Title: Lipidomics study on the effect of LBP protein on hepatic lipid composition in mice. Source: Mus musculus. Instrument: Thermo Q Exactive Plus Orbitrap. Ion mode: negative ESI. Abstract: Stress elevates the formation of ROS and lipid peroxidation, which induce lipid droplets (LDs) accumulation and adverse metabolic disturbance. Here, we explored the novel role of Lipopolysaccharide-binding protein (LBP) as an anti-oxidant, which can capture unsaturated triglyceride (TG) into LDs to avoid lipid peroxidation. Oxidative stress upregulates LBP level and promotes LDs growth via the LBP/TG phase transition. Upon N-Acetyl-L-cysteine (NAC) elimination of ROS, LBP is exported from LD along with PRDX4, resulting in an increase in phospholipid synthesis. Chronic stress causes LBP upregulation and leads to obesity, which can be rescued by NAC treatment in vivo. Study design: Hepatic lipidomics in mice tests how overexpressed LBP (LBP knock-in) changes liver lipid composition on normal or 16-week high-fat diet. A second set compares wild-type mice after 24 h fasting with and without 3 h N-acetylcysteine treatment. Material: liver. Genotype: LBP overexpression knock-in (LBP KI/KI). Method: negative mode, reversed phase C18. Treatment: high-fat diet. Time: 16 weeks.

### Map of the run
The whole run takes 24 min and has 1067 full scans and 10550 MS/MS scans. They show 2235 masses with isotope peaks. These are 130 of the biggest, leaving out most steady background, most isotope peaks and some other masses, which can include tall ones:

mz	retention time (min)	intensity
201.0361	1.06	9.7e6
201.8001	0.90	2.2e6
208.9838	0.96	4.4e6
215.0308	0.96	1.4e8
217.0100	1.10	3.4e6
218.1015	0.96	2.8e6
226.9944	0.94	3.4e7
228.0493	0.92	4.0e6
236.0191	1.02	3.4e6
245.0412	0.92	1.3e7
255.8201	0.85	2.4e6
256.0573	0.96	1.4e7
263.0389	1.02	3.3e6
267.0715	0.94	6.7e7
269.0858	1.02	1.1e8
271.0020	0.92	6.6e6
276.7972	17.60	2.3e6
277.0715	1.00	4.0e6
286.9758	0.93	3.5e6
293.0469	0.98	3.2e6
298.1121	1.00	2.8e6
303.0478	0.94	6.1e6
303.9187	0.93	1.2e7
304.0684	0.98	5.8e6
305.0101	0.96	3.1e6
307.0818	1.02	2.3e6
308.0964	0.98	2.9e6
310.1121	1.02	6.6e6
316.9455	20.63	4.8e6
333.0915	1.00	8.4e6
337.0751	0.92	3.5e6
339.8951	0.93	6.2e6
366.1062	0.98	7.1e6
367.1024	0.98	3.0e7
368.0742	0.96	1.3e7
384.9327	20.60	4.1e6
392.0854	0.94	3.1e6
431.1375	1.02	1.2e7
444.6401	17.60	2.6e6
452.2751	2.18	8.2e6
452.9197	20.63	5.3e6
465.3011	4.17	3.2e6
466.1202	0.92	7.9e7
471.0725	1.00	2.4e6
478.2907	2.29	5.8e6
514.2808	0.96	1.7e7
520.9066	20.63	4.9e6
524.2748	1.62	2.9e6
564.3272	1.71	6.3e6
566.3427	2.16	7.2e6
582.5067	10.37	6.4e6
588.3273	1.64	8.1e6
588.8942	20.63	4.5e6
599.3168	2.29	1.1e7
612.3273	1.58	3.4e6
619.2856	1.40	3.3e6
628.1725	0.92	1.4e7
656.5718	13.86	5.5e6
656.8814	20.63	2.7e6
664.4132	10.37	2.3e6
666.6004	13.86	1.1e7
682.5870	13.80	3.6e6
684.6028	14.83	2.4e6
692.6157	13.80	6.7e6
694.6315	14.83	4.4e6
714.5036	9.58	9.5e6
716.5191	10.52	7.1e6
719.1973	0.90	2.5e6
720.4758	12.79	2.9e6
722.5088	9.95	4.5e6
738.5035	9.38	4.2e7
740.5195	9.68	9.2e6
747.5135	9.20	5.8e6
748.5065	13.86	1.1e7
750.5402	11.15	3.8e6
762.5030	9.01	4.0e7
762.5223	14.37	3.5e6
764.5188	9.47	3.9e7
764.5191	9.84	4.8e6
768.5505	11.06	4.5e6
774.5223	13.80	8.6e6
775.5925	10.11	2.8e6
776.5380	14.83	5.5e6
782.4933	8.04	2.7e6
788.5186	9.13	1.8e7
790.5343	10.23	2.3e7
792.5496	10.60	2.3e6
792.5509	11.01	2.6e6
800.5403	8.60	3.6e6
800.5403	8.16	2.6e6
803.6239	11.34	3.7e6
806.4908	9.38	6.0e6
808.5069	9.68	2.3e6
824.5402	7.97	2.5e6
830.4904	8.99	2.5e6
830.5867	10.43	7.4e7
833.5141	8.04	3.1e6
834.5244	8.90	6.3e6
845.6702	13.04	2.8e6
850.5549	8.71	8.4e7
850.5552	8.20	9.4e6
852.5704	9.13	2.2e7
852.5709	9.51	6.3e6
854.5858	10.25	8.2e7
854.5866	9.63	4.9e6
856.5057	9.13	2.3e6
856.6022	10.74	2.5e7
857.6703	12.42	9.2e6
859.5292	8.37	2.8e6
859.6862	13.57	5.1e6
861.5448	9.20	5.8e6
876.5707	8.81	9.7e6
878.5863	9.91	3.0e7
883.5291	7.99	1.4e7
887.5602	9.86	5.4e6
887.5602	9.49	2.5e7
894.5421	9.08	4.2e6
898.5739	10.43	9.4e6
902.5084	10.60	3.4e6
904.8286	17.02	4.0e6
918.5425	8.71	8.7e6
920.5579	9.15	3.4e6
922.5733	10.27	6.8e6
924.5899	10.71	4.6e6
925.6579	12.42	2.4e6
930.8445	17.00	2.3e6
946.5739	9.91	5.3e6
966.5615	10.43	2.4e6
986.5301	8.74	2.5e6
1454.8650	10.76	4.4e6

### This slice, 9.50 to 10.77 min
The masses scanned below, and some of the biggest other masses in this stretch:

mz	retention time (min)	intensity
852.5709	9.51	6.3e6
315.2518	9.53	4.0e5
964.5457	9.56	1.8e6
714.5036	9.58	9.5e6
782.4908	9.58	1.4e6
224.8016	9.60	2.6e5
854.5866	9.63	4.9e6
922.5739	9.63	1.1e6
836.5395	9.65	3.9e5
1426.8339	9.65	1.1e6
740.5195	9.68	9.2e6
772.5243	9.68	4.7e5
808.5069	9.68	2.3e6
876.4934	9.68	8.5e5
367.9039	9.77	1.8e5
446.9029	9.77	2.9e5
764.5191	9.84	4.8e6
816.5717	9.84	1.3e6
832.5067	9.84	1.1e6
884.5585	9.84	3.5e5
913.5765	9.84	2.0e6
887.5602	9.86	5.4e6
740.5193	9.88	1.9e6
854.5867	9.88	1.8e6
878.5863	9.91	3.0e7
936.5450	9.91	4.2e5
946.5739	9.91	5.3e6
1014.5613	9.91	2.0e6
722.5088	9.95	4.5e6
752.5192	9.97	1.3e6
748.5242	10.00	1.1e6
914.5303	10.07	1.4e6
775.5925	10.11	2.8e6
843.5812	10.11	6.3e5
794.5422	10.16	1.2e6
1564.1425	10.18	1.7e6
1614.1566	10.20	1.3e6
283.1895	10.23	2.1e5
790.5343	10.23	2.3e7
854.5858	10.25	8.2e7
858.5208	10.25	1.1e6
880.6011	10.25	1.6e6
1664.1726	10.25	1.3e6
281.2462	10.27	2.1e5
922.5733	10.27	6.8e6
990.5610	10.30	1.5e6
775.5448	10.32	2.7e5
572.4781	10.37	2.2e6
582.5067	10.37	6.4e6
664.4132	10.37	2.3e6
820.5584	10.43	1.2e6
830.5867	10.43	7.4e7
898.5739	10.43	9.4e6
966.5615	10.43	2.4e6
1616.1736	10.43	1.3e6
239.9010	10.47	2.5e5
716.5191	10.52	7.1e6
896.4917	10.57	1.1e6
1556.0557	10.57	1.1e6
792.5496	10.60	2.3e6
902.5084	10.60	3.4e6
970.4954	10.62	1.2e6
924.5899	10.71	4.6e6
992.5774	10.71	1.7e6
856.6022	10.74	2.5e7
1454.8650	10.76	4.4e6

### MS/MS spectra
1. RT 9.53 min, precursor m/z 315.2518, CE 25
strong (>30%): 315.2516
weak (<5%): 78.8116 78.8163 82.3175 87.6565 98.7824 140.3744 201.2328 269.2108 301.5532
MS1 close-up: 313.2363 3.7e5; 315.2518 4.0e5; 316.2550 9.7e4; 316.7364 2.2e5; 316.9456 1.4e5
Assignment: Ion formula C18H35O4-; adduct and structure open. This scan alone may not settle the call.

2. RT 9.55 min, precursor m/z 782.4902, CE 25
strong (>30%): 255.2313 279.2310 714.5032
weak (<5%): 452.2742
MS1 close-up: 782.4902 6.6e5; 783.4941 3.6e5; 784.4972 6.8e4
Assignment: A weak lead: PE 34:2, C39H74NO8P, [M-H+HCOONa]-. This ion alone may not settle the call.
Peaks: 714.5032: C39H73NO8P- (CHNaO2 lost); 452.2742: C21H43NO7P-; 279.2310: C18H31O2-; 255.2313: C16H31O2-

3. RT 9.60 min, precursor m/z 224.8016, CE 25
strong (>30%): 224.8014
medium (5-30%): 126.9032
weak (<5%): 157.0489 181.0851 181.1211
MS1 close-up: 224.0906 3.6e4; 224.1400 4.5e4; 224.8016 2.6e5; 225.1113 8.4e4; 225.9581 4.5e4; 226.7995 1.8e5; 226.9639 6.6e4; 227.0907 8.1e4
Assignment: Likely inorganic or metal-containing ion. This scan alone may not settle the call.

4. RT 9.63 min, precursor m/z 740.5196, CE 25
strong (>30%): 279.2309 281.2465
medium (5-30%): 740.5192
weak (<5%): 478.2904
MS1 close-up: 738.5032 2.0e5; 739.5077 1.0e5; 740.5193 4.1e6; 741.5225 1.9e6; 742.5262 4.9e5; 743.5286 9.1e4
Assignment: [M-H]- of PE 18:1_18:2, C41H76NO8P (rule-based lipid annotation). Double-bond positions are not determined.
Peaks: 740.5192: C41H75NO8P- precursor; 478.2904: C23H45NO7P-; 281.2465: C18H33O2-; 279.2309: C18H31O2-

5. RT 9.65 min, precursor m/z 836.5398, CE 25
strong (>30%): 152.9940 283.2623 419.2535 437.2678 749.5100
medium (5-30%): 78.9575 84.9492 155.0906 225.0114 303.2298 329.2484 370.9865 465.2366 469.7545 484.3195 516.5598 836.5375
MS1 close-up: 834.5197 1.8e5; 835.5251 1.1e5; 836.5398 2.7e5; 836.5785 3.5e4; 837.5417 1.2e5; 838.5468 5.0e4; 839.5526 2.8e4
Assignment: Ion formula C46H79NO10P-; adduct and structure open.
Peaks: 836.5375: C46H79NO10P- precursor; 465.2366: C25H38O6P-; 437.2678: C28H37O4-; 419.2535: C21H40O6P-; 303.2298: C20H31O2-; 283.2623: C18H35O2-; 152.9940: C3H6O5P-; 78.9575: O3P-

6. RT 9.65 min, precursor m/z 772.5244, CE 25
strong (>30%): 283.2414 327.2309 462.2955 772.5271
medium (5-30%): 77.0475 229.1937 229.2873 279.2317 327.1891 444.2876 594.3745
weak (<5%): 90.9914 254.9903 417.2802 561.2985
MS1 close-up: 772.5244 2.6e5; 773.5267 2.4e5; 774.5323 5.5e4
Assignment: A weak lead: PE O-40:8, C45H76NO7P, [M-H]-.
Peaks: 772.5271: C45H75NO7P- precursor; 462.2955: C23H45NO6P-; 327.2309: C22H31O2-; 283.2414: C21H31-; 279.2317: C18H31O2-; 229.1937: C17H25-

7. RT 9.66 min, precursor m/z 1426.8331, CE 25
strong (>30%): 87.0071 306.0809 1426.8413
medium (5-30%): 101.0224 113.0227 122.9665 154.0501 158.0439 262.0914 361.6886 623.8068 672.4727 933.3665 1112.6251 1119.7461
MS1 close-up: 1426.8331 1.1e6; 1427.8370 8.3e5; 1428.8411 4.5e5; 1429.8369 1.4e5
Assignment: C69H124N3O27-; most likely C69H125N3O27 as [M-H]-. No structure assigned.
Peaks: 1426.8413: C69H124N3O27- precursor; 1112.6251: C52H94N3O22-; 306.0809: C11H16NO9-; 262.0914: C10H16NO7-; 158.0439: C6H8NO4-; 154.0501: C7H8NO3-; 113.0227: C5H5O3-
Possible structures for C69H125N3O27 [M-H]- (probability): CCCCCCCCCCCCCC=CC(O)C(COC1OC(CO)C(OC2OC(CO)C(OC3OC(CO)C(O)C(O)C3NC(C)=O)C(OC3(C(=O)O)CC(O)C(NC(=O)CO)C(C(O)C(O)CO)O3)C2O)C(O)C1O)NC(=O)CCCCCCCCCCCCCCCCCCC: 0.50; other: 0.50

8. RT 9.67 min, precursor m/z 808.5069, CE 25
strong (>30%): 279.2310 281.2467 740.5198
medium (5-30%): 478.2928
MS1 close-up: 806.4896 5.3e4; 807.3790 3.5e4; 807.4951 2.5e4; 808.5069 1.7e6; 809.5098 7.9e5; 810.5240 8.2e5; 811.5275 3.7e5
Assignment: Comes out with scan 4, and together they fit one molecule, C41H76NO8P, as [M-H]- there and [M-H+HCOONa]- here. Likely the lipid PE 36:3 (C41H76NO8P, [M-H+HCOONa]-). This ion alone may not settle the call.
Peaks: 740.5198: C41H75NO8P- (CHNaO2 lost); 281.2467: C18H33O2-; 279.2310: C18H31O2-

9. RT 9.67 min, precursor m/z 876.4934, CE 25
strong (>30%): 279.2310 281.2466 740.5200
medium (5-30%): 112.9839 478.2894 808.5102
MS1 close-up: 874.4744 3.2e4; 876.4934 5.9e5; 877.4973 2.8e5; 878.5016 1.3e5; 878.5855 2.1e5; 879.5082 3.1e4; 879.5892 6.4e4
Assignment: Likely the lipid PE 38:6 (C43H74NO8P, [M+CF3COO]-). This ion alone may not settle the call.
Peaks: 281.2466: C18H33O2-

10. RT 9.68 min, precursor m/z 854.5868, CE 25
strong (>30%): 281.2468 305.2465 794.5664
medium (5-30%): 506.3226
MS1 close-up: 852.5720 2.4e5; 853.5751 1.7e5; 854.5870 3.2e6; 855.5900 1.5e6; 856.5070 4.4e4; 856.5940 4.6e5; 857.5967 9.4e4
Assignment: phosphatidylcholine; PC 18:1_20:3; C46H84NO8P; [M+HCOO]-. Double-bond positions are not determined.
Peaks: 794.5664: C45H81NO8P- (C2H4O2 lost); 506.3226: C25H49NO7P-; 305.2465: C20H33O2-; 281.2468: C18H33O2-

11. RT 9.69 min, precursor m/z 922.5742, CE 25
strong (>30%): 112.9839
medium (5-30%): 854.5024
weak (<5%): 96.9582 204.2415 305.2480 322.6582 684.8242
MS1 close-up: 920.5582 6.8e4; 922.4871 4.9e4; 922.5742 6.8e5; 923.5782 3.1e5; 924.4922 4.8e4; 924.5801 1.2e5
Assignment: Elutes with scan 10, and together they fit one molecule, C46H84NO8P, as [M+HCOO]- there and [M+HCOO+HCOONa]- here. That would make the ion C48H86NNaO12P-.
Peaks: 112.9839: C2H2NaO4-

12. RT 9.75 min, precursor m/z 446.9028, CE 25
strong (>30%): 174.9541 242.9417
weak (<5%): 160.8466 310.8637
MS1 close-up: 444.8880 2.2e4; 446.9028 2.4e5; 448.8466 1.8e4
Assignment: Likely inorganic or metal-containing ion.

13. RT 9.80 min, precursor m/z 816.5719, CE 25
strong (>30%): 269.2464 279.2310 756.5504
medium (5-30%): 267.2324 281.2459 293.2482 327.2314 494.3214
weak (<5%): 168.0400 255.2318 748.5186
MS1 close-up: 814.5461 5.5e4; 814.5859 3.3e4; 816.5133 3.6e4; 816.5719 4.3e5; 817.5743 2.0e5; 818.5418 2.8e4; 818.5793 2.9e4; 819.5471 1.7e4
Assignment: The fragments point to phosphatidylcholine: PC 17:0_18:2, C43H82NO8P, [M+HCOO]-. Double-bond positions are not determined.
Peaks: 756.5504: C42H79NO8P- (C2H4O2 lost); 494.3214: C24H49NO7P-; 327.2314: C22H31O2-; 281.2459: C18H33O2-; 279.2310: C18H31O2-; 269.2464: C17H33O2-; 255.2318: C16H31O2-

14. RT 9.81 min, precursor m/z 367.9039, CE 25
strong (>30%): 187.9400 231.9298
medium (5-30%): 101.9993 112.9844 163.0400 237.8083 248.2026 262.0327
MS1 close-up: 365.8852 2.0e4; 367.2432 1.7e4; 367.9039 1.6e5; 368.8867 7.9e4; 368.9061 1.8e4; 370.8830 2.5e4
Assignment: Likely inorganic or metal-containing ion.

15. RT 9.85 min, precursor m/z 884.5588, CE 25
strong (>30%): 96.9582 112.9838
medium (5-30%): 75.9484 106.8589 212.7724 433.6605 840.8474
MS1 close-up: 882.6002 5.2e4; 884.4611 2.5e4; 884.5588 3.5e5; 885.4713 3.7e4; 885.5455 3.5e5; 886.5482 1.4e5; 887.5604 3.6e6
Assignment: Elutes with scan 13, and the two masses fit one molecule, C43H82NO8P, as [M+HCOO]- there and [M+HCOO+HCOONa]- here. So this ion is probably C45H84NNaO12P-.
Peaks: 112.9838: C2H2NaO4-

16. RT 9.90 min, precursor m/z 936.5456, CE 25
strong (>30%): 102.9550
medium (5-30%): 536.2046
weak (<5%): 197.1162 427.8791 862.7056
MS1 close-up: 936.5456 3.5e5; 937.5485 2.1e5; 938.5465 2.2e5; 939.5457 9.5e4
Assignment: Best ion formula, uncertain: C49H85ClNNaO10P-. This ion alone may not settle the call.
Peaks: 197.1162: C11H17O3-

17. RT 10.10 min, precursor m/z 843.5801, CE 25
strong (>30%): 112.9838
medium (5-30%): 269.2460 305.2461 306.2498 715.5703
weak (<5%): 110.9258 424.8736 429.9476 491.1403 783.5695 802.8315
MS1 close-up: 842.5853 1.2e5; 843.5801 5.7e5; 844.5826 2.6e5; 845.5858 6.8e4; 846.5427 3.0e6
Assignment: Ion formula C43H85N2NaO10P-; adduct and structure open. This ion alone may not settle the call.
Peaks: 305.2461: C20H33O2-; 269.2460: C17H33O2-; 112.9838: C2H2NaO4-

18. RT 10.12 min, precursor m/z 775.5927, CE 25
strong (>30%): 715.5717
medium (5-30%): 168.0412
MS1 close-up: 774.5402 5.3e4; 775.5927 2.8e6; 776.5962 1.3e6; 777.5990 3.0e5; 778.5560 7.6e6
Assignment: Lipid SM 36:1;O2 (C41H83N2O6P, [M+HCOO]-); chains and positions are not fixed.
Peaks: 715.5717: C40H80N2O6P- (C2H4O2 lost); 168.0412: C4H11NO4P-

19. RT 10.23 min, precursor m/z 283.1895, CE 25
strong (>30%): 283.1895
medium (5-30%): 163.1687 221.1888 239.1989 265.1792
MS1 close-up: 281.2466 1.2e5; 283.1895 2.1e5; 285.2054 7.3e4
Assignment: C16H27O4-; most likely C16H28O4 as [M-H]-. No structure assigned.
Peaks: 283.1895: C16H27O4- precursor; 265.1792: C16H25O3- (H2O lost); 239.1989: C15H27O2- (CO2 lost); 221.1888: C15H25O- (CH2O3 lost)

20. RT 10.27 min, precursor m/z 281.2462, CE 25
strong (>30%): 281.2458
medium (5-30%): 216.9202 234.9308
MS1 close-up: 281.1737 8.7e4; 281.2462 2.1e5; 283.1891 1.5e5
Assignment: Ion formula C18H33O2-; adduct and structure open. May be an in-source fragment.

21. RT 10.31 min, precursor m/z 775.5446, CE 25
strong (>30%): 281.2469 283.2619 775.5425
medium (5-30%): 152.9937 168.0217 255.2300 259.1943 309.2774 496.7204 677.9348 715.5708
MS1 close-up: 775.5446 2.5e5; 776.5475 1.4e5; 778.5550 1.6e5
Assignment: Level 3: PG 18:0_18:1 | C42H81O10P | [M-H]-. Double-bond positions are not determined.
Peaks: 775.5425: C42H80O10P- precursor; 309.2774: C20H37O2-; 283.2619: C18H35O2-; 281.2469: C18H33O2-; 255.2300: C16H31O2-; 152.9937: C3H6O5P-

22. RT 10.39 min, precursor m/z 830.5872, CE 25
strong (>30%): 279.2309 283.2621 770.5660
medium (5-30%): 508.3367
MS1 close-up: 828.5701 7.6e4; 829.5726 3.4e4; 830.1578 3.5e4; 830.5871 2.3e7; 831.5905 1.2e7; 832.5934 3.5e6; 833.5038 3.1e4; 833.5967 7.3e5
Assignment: Level 3: PC 18:0_18:2 | C44H84NO8P | [M+HCOO]-.
Peaks: 770.5660: C43H81NO8P- (C2H4O2 lost); 508.3367: C25H51NO7P-; 283.2621: C18H35O2-; 279.2309: C18H31O2-

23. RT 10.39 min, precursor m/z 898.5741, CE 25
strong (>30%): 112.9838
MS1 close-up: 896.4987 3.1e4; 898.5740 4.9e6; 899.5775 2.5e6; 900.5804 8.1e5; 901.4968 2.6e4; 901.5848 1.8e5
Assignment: Comes out with scan 22, and the two masses fit one molecule, C44H84NO8P, as [M+HCOO]- there and [M+HCOO+HCOONa]- here. So this ion is probably C46H86NNaO12P-.
Peaks: 112.9838: C2H2NaO4-

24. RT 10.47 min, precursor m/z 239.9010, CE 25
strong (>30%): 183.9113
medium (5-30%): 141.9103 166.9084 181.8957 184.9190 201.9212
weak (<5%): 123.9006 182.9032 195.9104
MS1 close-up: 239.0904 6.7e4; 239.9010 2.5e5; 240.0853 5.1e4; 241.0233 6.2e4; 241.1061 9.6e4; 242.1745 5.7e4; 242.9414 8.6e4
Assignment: Likely inorganic or metal-containing ion.

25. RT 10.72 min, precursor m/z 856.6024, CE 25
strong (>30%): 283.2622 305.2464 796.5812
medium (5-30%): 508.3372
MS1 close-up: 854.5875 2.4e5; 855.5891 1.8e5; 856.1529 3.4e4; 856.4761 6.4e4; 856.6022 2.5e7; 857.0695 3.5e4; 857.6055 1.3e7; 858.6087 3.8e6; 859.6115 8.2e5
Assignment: PC 18:0_20:3, C46H86NO8P, [M+HCOO]-; phosphatidylcholine by its class-specific fragments.
Peaks: 796.5812: C45H83NO8P- (C2H4O2 lost); 508.3372: C25H51NO7P-; 305.2464: C20H33O2-; 283.2622: C18H35O2-

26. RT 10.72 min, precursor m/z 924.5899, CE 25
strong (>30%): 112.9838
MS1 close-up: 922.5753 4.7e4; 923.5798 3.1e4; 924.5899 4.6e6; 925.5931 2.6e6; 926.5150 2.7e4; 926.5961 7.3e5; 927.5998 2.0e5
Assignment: Elutes with scan 25, and the two masses fit one molecule, C46H86NO8P, as [M+HCOO]- there and [M+HCOO+HCOONa]- here. The ion is then C48H88NNaO12P-.
Peaks: 112.9838: C2H2NaO4-

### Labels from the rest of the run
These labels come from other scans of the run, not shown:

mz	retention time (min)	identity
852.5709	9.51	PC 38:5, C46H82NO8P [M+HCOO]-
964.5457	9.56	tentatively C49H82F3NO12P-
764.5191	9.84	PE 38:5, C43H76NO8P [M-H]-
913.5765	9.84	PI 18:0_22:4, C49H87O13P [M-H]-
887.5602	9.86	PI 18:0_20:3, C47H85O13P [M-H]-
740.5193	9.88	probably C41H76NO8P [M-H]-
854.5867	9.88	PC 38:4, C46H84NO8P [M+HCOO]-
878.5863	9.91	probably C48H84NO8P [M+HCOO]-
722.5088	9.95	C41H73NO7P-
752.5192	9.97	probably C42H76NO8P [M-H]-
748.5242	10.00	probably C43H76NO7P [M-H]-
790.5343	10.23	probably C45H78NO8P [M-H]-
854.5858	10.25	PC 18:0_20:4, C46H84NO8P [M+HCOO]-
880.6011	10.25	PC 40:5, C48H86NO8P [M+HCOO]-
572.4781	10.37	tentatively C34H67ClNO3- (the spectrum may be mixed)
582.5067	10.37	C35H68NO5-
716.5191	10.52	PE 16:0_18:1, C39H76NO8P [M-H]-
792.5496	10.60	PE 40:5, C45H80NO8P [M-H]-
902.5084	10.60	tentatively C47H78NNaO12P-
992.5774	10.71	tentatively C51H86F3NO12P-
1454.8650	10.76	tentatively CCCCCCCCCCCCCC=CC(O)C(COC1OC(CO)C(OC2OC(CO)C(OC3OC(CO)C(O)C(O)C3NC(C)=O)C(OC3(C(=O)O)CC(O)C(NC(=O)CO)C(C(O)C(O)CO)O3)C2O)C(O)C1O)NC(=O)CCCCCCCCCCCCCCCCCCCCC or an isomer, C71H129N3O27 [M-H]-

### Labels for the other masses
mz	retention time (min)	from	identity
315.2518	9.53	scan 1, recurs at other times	probably C18H35O4- (perhaps background, or a peak's tail)
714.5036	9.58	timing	probably [M-H]- of the molecule that gives 782.4908 (tentatively PE 34:2)
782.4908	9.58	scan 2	tentatively PE 34:2, C39H74NO8P [M-H+HCOONa]-
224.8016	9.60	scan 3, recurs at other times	probably an inorganic or metal-containing ion (perhaps background, or a peak's tail)
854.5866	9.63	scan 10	PC 18:1_20:3, C46H84NO8P [M+HCOO]-
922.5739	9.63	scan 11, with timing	probably [M+HCOO+HCOONa]- of the molecule that gives 854.5866 (PC 18:1_20:3)
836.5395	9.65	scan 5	C46H79NO10P-
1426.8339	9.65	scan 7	probably C69H125N3O27 [M-H]-
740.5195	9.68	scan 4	PE 18:1_18:2, C41H76NO8P [M-H]-
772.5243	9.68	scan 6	tentatively PE O-40:8, C45H76NO7P [M-H]-
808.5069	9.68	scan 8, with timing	probably [M-H+HCOONa]- of the molecule that gives 740.5195 (PE 18:1_18:2)
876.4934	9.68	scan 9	likely PE 38:6, C43H74NO8P [M+CF3COO]-
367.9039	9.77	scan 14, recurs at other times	probably an inorganic or metal-containing ion (perhaps background, or a peak's tail)
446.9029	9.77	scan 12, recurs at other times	probably an inorganic or metal-containing ion (perhaps background, or a peak's tail)
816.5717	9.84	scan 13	PC 17:0_18:2, C43H82NO8P [M+HCOO]-
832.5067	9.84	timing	probably [M-H+HCOONa]- of the molecule that gives 764.5191 (PE 38:5)
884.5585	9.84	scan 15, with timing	probably [M+HCOO+HCOONa]- of the molecule that gives 816.5717 (PC 17:0_18:2)
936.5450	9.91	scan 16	tentatively C49H85ClNNaO10P-
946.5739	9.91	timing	probably [M+HCOO+HCOONa]- of the molecule that gives 878.5863 (C48H84NO8P)
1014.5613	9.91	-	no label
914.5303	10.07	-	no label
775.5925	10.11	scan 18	SM 36:1;O2, C41H83N2O6P [M+HCOO]-
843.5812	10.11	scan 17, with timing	probably [M+HCOO+HCOONa]- of the molecule that gives 775.5925 (SM 36:1;O2)
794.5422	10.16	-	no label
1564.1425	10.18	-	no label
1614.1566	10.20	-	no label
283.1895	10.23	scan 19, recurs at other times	probably C16H28O4 [M-H]- (perhaps background, or a peak's tail)
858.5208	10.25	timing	probably [M-H+HCOONa]- of the molecule that gives 790.5343 (C45H78NO8P)
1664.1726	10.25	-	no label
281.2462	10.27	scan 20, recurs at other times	probably C18H33O2- (perhaps background, or a peak's tail)
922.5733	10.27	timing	probably [M+HCOO+HCOONa]- of the molecule that gives 854.5858 (PC 18:0_20:4)
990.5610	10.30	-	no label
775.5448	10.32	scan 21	PG 18:0_18:1 or its isomer BMP, C42H81O10P [M-H]-
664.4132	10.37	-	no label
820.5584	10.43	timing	probably [M+Cl]- of the molecule that gives 830.5867 (PC 18:0_18:2)
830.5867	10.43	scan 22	PC 18:0_18:2, C44H84NO8P [M+HCOO]-
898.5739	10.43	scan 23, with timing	probably [M+HCOO+HCOONa]- of the molecule that gives 830.5867 (PC 18:0_18:2)
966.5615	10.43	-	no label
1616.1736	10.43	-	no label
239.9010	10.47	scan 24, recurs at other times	probably an inorganic or metal-containing ion (perhaps background, or a peak's tail)
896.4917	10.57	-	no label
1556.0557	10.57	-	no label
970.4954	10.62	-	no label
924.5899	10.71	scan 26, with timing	probably [M+HCOO+HCOONa]- of the molecule that gives 856.6022 (PC 18:0_20:3)
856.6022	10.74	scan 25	PC 18:0_20:3, C46H86NO8P [M+HCOO]-

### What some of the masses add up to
- At 9.58 min, 2 masses probably come from one molecule, tentatively PE 34:2 (C39H74NO8P): 782.4908 [M-H+HCOONa]- and 714.5036 [M-H]-.
- At 9.63 min, 2 masses probably come from one molecule, PC 18:1_20:3 (C46H84NO8P): 854.5866 [M+HCOO]- and 922.5739 [M+HCOO+HCOONa]-.
- At 9.68 min, 2 masses probably come from one molecule, PE 18:1_18:2 (C41H76NO8P): 740.5195 [M-H]- and 808.5069 [M-H+HCOONa]-.
- At 9.84 min, 2 masses probably come from one molecule, PC 17:0_18:2 (C43H82NO8P): 816.5717 [M+HCOO]- and 884.5585 [M+HCOO+HCOONa]-.
- At 9.84 min, 2 masses probably come from one molecule, PE 38:5 (C43H76NO8P): 764.5191 [M-H]- and 832.5067 [M-H+HCOONa]-.
- At 9.91 min, 2 masses probably come from one molecule, C48H84NO8P: 878.5863 [M+HCOO]- and 946.5739 [M+HCOO+HCOONa]-.
- At 10.11 min, 2 masses probably come from one molecule, SM 36:1;O2 (C41H83N2O6P): 775.5925 [M+HCOO]- and 843.5812 [M+HCOO+HCOONa]-.
- At 10.23 min, 2 masses probably come from one molecule, C45H78NO8P: 790.5343 [M-H]- and 858.5208 [M-H+HCOONa]-.
- At 10.25 min, 2 masses probably come from one molecule, PC 18:0_20:4 (C46H84NO8P): 854.5858 [M+HCOO]- and 922.5733 [M+HCOO+HCOONa]-.
- At 10.43 min, 3 masses probably come from one molecule, PC 18:0_18:2 (C44H84NO8P): 830.5867 [M+HCOO]-, 820.5584 [M+Cl]- and 898.5739 [M+HCOO+HCOONa]-.
- At 10.74 min, 2 masses probably come from one molecule, PC 18:0_20:3 (C46H86NO8P): 856.6022 [M+HCOO]- and 924.5899 [M+HCOO+HCOONa]-.